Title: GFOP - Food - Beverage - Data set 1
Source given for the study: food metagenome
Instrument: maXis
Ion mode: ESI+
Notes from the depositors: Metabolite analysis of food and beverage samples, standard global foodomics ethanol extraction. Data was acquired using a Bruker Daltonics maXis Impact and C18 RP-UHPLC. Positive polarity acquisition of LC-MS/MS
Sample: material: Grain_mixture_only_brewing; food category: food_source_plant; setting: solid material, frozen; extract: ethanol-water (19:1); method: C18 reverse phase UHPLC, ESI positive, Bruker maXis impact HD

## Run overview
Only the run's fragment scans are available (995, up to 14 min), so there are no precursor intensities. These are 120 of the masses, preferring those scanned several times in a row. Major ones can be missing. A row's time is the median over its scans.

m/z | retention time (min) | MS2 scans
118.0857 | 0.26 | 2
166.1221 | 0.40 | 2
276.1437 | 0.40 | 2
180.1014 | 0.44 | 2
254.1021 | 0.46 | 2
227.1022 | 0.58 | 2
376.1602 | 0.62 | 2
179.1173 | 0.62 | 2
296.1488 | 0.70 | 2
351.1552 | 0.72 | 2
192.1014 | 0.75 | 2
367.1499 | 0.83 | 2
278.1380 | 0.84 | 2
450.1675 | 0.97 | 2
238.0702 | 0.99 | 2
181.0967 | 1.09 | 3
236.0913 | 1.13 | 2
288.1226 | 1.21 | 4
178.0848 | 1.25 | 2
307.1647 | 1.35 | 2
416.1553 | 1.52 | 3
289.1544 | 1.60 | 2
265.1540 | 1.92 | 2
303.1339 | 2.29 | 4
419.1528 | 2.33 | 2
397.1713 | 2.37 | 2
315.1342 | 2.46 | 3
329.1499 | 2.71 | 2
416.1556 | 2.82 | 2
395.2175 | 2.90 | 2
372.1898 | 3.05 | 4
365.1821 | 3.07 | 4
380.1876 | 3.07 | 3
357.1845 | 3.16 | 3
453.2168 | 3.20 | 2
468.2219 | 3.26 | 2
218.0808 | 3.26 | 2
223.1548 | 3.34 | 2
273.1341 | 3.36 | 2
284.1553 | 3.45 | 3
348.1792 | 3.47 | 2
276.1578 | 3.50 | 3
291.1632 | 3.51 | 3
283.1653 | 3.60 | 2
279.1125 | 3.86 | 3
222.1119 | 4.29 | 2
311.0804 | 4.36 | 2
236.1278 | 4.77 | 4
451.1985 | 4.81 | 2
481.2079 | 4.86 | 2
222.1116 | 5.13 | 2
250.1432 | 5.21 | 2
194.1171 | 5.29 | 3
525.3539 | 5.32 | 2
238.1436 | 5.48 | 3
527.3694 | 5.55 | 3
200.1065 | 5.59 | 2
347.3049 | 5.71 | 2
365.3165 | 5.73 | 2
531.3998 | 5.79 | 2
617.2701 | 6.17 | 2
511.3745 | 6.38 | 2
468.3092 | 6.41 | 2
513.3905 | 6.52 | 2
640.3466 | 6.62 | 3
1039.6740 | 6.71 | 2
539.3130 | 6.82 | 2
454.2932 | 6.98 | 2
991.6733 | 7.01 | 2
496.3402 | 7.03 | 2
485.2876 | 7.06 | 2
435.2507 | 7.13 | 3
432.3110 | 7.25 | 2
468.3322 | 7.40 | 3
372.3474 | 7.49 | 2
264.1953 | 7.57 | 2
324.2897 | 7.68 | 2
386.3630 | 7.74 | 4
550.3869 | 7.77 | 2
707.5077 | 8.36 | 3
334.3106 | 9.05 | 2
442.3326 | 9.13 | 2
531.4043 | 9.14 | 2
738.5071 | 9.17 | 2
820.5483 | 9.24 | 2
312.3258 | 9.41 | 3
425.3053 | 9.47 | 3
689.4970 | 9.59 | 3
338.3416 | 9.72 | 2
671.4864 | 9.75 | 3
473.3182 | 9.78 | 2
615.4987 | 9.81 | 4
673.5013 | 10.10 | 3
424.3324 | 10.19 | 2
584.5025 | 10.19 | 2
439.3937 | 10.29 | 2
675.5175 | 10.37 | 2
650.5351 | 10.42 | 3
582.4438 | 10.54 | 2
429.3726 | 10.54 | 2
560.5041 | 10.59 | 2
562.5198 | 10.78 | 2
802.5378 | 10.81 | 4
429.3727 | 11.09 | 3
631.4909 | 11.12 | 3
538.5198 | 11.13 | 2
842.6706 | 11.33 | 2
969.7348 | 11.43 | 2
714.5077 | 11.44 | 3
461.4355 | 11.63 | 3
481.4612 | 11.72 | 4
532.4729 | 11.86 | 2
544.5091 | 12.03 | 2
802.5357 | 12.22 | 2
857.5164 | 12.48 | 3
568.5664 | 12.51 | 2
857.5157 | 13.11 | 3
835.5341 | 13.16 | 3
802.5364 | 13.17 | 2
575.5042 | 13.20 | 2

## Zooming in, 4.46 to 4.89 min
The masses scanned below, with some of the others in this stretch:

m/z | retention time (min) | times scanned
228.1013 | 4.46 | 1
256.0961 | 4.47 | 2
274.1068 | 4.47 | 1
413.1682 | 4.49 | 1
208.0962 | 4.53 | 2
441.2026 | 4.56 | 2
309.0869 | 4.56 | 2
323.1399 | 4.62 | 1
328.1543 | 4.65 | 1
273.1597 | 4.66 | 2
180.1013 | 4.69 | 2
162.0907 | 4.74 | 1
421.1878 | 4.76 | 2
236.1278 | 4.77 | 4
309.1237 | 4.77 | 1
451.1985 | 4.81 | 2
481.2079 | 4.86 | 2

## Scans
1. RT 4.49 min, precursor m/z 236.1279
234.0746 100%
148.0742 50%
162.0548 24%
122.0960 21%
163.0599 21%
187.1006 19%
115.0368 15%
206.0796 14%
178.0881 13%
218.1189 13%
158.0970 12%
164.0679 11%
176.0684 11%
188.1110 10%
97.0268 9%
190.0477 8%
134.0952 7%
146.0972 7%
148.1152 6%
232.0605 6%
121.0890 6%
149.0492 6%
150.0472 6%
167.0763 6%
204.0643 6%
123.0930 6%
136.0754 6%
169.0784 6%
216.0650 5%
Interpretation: Ion C13H18NO3+, likely [M+H]+ of C13H17NO3; structure open.

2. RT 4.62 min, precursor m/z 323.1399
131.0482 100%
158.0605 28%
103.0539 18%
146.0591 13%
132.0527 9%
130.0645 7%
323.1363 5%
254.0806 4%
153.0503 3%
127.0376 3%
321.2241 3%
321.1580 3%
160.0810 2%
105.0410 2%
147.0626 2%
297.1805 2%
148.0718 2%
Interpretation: [M+H]+ of C19H18N2O3; best candidate, uncertain: O=C(C=Cc1ccccc1)NCCC1(O)C(=O)Nc2ccccc21.
Chance of each structure for C19H18N2O3 [M+H]+:
- O=C(C=Cc1ccccc1)NCCC1(O)C(=O)Nc2ccccc21: 0.67
- not listed: 0.33
Annotated peaks:
- 103.0539 C8H7+
- 130.0645 C9H8N+
- 131.0482 C9H7O+
- 146.0591 C9H8NO+
- 158.0605 C10H8NO+
- 323.1363 C19H19N2O3+ (precursor)

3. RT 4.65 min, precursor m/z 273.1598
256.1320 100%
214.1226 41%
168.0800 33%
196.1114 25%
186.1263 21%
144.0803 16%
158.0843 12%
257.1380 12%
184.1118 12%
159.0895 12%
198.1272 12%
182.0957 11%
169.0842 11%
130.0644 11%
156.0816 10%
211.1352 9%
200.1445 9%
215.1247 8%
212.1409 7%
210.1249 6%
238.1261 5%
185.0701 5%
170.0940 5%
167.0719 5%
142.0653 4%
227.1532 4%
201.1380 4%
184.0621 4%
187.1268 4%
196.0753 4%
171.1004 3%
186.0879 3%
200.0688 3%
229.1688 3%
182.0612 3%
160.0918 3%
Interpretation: Ion C16H21N2O2+, likely [M+H]+ of C16H20N2O2; structure open.
Annotated peaks:
- 130.0644 C9H8N+
- 142.0653 C10H8N+
- 144.0803 C10H10N+
- 158.0843 C10H10N2+•
- 168.0800 C12H10N+
- 182.0957 C13H12N+ loss of C3H9NO2
- 184.1118 C13H14N+ loss of C3H7NO2
- 185.0701 C11H9N2O+ loss of C5H12O
- 186.1263 C13H16N+ loss of C3H5NO2
- 196.1114 C14H14N+ loss of C2H7NO2
- 198.1272 C14H16N+ loss of C2H5NO2
- 201.1380 C13H17N2+ loss of C3H4O2
- 214.1226 C14H16NO+ loss of C2H5NO
- 227.1532 C15H19N2+ loss of CH2O2
- 256.1320 C16H18NO2+ loss of NH3

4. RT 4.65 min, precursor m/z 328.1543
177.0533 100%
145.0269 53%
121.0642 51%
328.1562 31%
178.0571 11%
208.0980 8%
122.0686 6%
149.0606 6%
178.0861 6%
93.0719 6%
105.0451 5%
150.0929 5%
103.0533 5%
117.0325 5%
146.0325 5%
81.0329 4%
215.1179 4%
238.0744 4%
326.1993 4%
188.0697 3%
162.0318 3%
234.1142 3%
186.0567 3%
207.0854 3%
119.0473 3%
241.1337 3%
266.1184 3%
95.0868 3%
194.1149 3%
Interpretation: Tentative composition C19H22NO4+. This ion alone may not settle the call.
Annotated peaks:
- 81.0329 C5H5O+
- 103.0533 C8H7+
- 117.0325 C8H5O+
- 121.0642 C8H9O+
- 177.0533 C10H9O3+
- 178.0861 C10H12NO2+
- 328.1562 C19H22NO4+ (precursor)

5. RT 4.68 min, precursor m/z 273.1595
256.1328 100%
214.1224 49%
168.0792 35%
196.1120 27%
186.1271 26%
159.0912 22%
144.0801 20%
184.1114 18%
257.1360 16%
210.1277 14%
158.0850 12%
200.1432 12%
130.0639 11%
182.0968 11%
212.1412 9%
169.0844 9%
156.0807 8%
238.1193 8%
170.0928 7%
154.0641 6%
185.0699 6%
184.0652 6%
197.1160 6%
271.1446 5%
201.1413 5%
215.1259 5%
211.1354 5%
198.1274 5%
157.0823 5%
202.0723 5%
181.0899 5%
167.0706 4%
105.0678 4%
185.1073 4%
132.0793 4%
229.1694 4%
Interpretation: Ion C16H21N2O2+, likely [M+H]+ of C16H20N2O2; structure open. Likely class: Indoles and derivatives.
Annotated peaks:
- 130.0639 C9H8N+
- 144.0801 C10H10N+
- 154.0641 C11H8N+
- 156.0807 C11H10N+
- 159.0912 C10H11N2+
- 182.0968 C13H12N+ loss of C3H9NO2
- 184.1114 C13H14N+ loss of C3H7NO2
- 185.0699 C11H9N2O+ loss of C5H12O
- 185.1073 C12H13N2+ loss of C4H8O2
- 186.1271 C13H16N+ loss of C3H5NO2
- 196.1120 C14H14N+ loss of C2H7NO2
- 198.1274 C14H16N+ loss of C2H5NO2
- 200.1432 C14H18N+ loss of C2H3NO2
- 210.1277 C15H16N+ loss of CH5NO2
- 214.1224 C14H16NO+ loss of C2H5NO
- 256.1328 C16H18NO2+ loss of NH3

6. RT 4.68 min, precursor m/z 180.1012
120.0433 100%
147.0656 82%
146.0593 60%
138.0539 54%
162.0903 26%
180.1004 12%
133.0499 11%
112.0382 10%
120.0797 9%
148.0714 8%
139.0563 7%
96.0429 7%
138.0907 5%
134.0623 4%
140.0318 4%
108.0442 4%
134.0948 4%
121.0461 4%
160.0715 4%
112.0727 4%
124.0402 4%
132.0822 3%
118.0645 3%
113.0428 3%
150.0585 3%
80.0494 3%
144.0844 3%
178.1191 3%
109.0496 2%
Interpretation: Ion C10H14NO2+, likely [M+H]+ of C10H13NO2; structure open.
Annotated peaks:
- 112.0382 C5H6NO2+ loss of C5H8
- 120.0433 C7H6NO+ loss of C3H8O
- 120.0797 C8H10N+ loss of C2H4O2
- 138.0539 C7H8NO2+ loss of C3H6
- 138.0907 C8H12NO+ loss of C2H2O
- 146.0593 C9H8NO+
- 162.0903 C10H12NO+ loss of H2O
- 180.1004 C10H14NO2+ (precursor)

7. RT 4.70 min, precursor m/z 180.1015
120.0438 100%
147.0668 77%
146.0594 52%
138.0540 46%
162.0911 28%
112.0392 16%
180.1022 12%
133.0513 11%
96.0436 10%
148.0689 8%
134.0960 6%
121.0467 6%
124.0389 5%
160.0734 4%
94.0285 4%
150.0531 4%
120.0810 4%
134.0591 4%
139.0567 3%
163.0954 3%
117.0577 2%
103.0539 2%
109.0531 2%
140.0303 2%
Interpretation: Ion C10H14NO2+, likely [M+H]+ of C10H13NO2; structure open.
Annotated peaks:
- 94.0285 C5H4NO+ loss of C5H10O
- 96.0436 C5H6NO+ loss of C5H8O
- 112.0392 C5H6NO2+ loss of C5H8
- 120.0438 C7H6NO+ loss of C3H8O
- 124.0389 C6H6NO2+ loss of C4H8
- 133.0513 C8H7NO+•
- 134.0960 C9H12N+ loss of CH2O2
- 138.0540 C7H8NO2+ loss of C3H6
- 146.0594 C9H8NO+
- 147.0668 C9H9NO+•
- 162.0911 C10H12NO+ loss of H2O
- 180.1022 C10H14NO2+ (precursor)

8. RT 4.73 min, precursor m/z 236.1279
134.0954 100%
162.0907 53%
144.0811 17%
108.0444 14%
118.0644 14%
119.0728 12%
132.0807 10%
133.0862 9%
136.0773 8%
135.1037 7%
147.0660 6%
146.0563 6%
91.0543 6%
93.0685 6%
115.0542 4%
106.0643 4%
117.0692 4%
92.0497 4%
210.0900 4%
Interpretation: Ion C13H18NO3+, likely [M+H]+ of C13H17NO3; structure open.
Annotated peaks:
- 91.0543 C7H7+
- 106.0643 C7H8N+
- 108.0444 C6H6NO+
- 115.0542 C9H7+
- 118.0644 C8H8N+
- 119.0728 C8H9N+•
- 132.0807 C9H10N+
- 134.0954 C9H12N+
- 144.0811 C10H10N+ loss of C3H8O3
- 162.0907 C10H12NO+ loss of C3H6O2

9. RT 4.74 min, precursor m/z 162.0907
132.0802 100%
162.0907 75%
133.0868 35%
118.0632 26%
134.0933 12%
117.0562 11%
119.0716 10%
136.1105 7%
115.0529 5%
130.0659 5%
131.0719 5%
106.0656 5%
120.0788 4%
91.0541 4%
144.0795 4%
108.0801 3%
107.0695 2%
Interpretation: Composition C10H12NO+; not identified further. May be an in-source fragment.
Annotated peaks:
- 106.0656 C7H8N+ loss of C3H4O
- 115.0529 C9H7+ loss of CH5NO
- 117.0562 C8H7N+•
- 132.0802 C9H10N+ loss of CH2O
- 162.0907 C10H12NO+ (precursor)

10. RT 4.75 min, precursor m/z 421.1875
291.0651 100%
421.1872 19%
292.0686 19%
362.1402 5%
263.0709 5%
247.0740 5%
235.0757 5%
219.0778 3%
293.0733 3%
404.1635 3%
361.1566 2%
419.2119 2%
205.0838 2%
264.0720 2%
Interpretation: Ion C23H25N4O4+, likely [M+H]+ of C23H24N4O4; structure open.
Annotated peaks:
- 235.0757 C16H11O2+
- 247.0740 C17H11O2+
- 263.0709 C17H11O3+
- 291.0651 C18H11O4+
- 421.1872 C23H25N4O4+ (precursor)

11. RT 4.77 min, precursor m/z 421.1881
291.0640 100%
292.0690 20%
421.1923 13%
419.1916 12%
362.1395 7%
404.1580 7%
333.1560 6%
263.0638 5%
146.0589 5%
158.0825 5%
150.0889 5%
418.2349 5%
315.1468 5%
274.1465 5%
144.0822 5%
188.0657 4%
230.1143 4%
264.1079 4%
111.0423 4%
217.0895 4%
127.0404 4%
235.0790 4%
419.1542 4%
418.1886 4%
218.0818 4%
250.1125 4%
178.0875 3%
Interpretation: Tentative composition C23H25N4O4+.
Annotated peaks:
- 146.0589 C9H8NO+
- 188.0657 C6H10N3O4+
- 291.0640 C18H11O4+
- 315.1468 C21H19N2O+
- 333.1560 C16H21N4O4+ loss of C7H4
- 362.1395 C22H20NO4+ loss of CH5N3
- 404.1580 C23H22N3O4+ loss of NH3

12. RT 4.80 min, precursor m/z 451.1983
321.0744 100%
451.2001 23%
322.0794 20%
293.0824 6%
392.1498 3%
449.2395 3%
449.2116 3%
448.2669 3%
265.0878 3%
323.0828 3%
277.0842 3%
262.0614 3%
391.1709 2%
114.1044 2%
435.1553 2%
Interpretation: Tentative formulas, best first: C24H27N4O5+ 0.22.

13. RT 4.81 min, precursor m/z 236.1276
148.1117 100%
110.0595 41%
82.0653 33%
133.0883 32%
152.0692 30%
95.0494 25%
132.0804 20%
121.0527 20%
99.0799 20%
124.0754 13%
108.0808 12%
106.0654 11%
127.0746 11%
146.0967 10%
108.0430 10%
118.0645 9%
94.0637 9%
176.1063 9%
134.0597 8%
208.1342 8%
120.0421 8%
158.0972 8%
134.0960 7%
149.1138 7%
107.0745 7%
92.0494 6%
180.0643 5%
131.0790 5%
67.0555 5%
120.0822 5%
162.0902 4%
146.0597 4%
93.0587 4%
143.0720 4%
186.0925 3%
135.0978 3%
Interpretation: Ion C13H18NO3+, likely [M+H]+ of C13H17NO3; structure open.
Annotated peaks:
- 82.0653 C5H8N+
- 92.0494 C6H6N+
- 95.0494 C6H7O+
- 99.0799 C6H11O+
- 106.0654 C7H8N+
- 108.0808 C7H10N+
- 110.0595 C6H8NO+
- 118.0645 C8H8N+
- 121.0527 C7H7NO+•
- 124.0754 C7H10NO+
- 127.0746 C7H11O2+
- 132.0804 C9H10N+
- 134.0597 C8H8NO+
- 134.0960 C9H12N+
- 146.0597 C9H8NO+ loss of C4H10O2
- 146.0967 C10H12N+ loss of C3H6O3
- 148.1117 C10H14N+ loss of C3H4O3
- 162.0902 C10H12NO+ loss of C3H6O2
- 176.1063 C11H14NO+ loss of C2H4O2
- 180.0643 C9H10NO3+ loss of C4H8

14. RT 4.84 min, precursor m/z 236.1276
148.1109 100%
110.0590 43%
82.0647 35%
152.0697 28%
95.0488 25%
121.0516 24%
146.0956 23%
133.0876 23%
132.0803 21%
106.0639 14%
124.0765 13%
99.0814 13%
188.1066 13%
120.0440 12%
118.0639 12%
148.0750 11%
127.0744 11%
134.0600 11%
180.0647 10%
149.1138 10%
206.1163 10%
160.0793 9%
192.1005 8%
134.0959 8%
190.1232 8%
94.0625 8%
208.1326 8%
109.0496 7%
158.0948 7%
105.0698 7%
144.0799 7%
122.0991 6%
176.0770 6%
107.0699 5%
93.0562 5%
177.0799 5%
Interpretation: Ion C13H18NO3+, likely [M+H]+ of C13H17NO3; structure open.
Annotated peaks:
- 82.0647 C5H8N+
- 95.0488 C6H7O+
- 105.0698 C8H9+
- 106.0639 C7H8N+
- 110.0590 C6H8NO+
- 118.0639 C8H8N+
- 120.0440 C7H6NO+
- 121.0516 C7H7NO+•
- 127.0744 C7H11O2+
- 132.0803 C9H10N+
- 134.0600 C8H8NO+
- 134.0959 C9H12N+
- 144.0799 C10H10N+ loss of C3H8O3
- 146.0956 C10H12N+ loss of C3H6O3
- 148.0750 C9H10NO+ loss of C4H8O2
- 148.1109 C10H14N+ loss of C3H4O3
- 152.0697 C8H10NO2+ loss of C5H8O
- 180.0647 C9H10NO3+ loss of C4H8
- 188.1066 C12H14NO+ loss of CH4O2
- 190.1232 C12H16NO+ loss of CH2O2
- 192.1005 C11H14NO2+ loss of C2H4O
- 206.1163 C12H16NO2+ loss of CH2O
- 208.1326 C12H18NO2+ loss of CO

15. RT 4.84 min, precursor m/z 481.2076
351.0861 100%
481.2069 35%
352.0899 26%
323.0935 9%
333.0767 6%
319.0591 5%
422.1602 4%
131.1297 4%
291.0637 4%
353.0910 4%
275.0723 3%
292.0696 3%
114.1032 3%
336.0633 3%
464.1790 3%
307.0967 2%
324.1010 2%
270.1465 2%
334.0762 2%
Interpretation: Tentative formulas, best first: C25H29N4O6+ 0.46.

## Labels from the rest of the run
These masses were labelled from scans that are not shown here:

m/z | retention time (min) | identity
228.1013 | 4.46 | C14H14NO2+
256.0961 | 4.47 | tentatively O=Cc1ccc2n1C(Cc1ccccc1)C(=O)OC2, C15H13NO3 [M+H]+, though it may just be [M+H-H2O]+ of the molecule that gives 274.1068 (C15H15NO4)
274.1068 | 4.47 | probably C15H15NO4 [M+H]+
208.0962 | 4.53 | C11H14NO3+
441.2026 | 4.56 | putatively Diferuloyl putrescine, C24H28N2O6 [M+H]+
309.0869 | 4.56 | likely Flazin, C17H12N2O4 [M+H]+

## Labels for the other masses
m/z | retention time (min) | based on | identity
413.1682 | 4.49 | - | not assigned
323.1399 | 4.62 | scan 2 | tentatively O=C(C=Cc1ccccc1)NCCC1(O)C(=O)Nc2ccccc21, C19H18N2O3 [M+H]+
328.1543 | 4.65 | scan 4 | tentatively C19H22NO4+
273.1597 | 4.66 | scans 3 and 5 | probably C16H20N2O2 [M+H]+
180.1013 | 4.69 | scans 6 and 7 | probably C10H13NO2 [M+H]+
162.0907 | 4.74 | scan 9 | probably C10H12NO+
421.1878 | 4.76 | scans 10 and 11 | probably C23H24N4O4 [M+H]+
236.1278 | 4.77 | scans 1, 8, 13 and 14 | probably C13H17NO3 [M+H]+
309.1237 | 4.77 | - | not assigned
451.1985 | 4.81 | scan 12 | not assigned
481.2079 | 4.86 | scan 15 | not assigned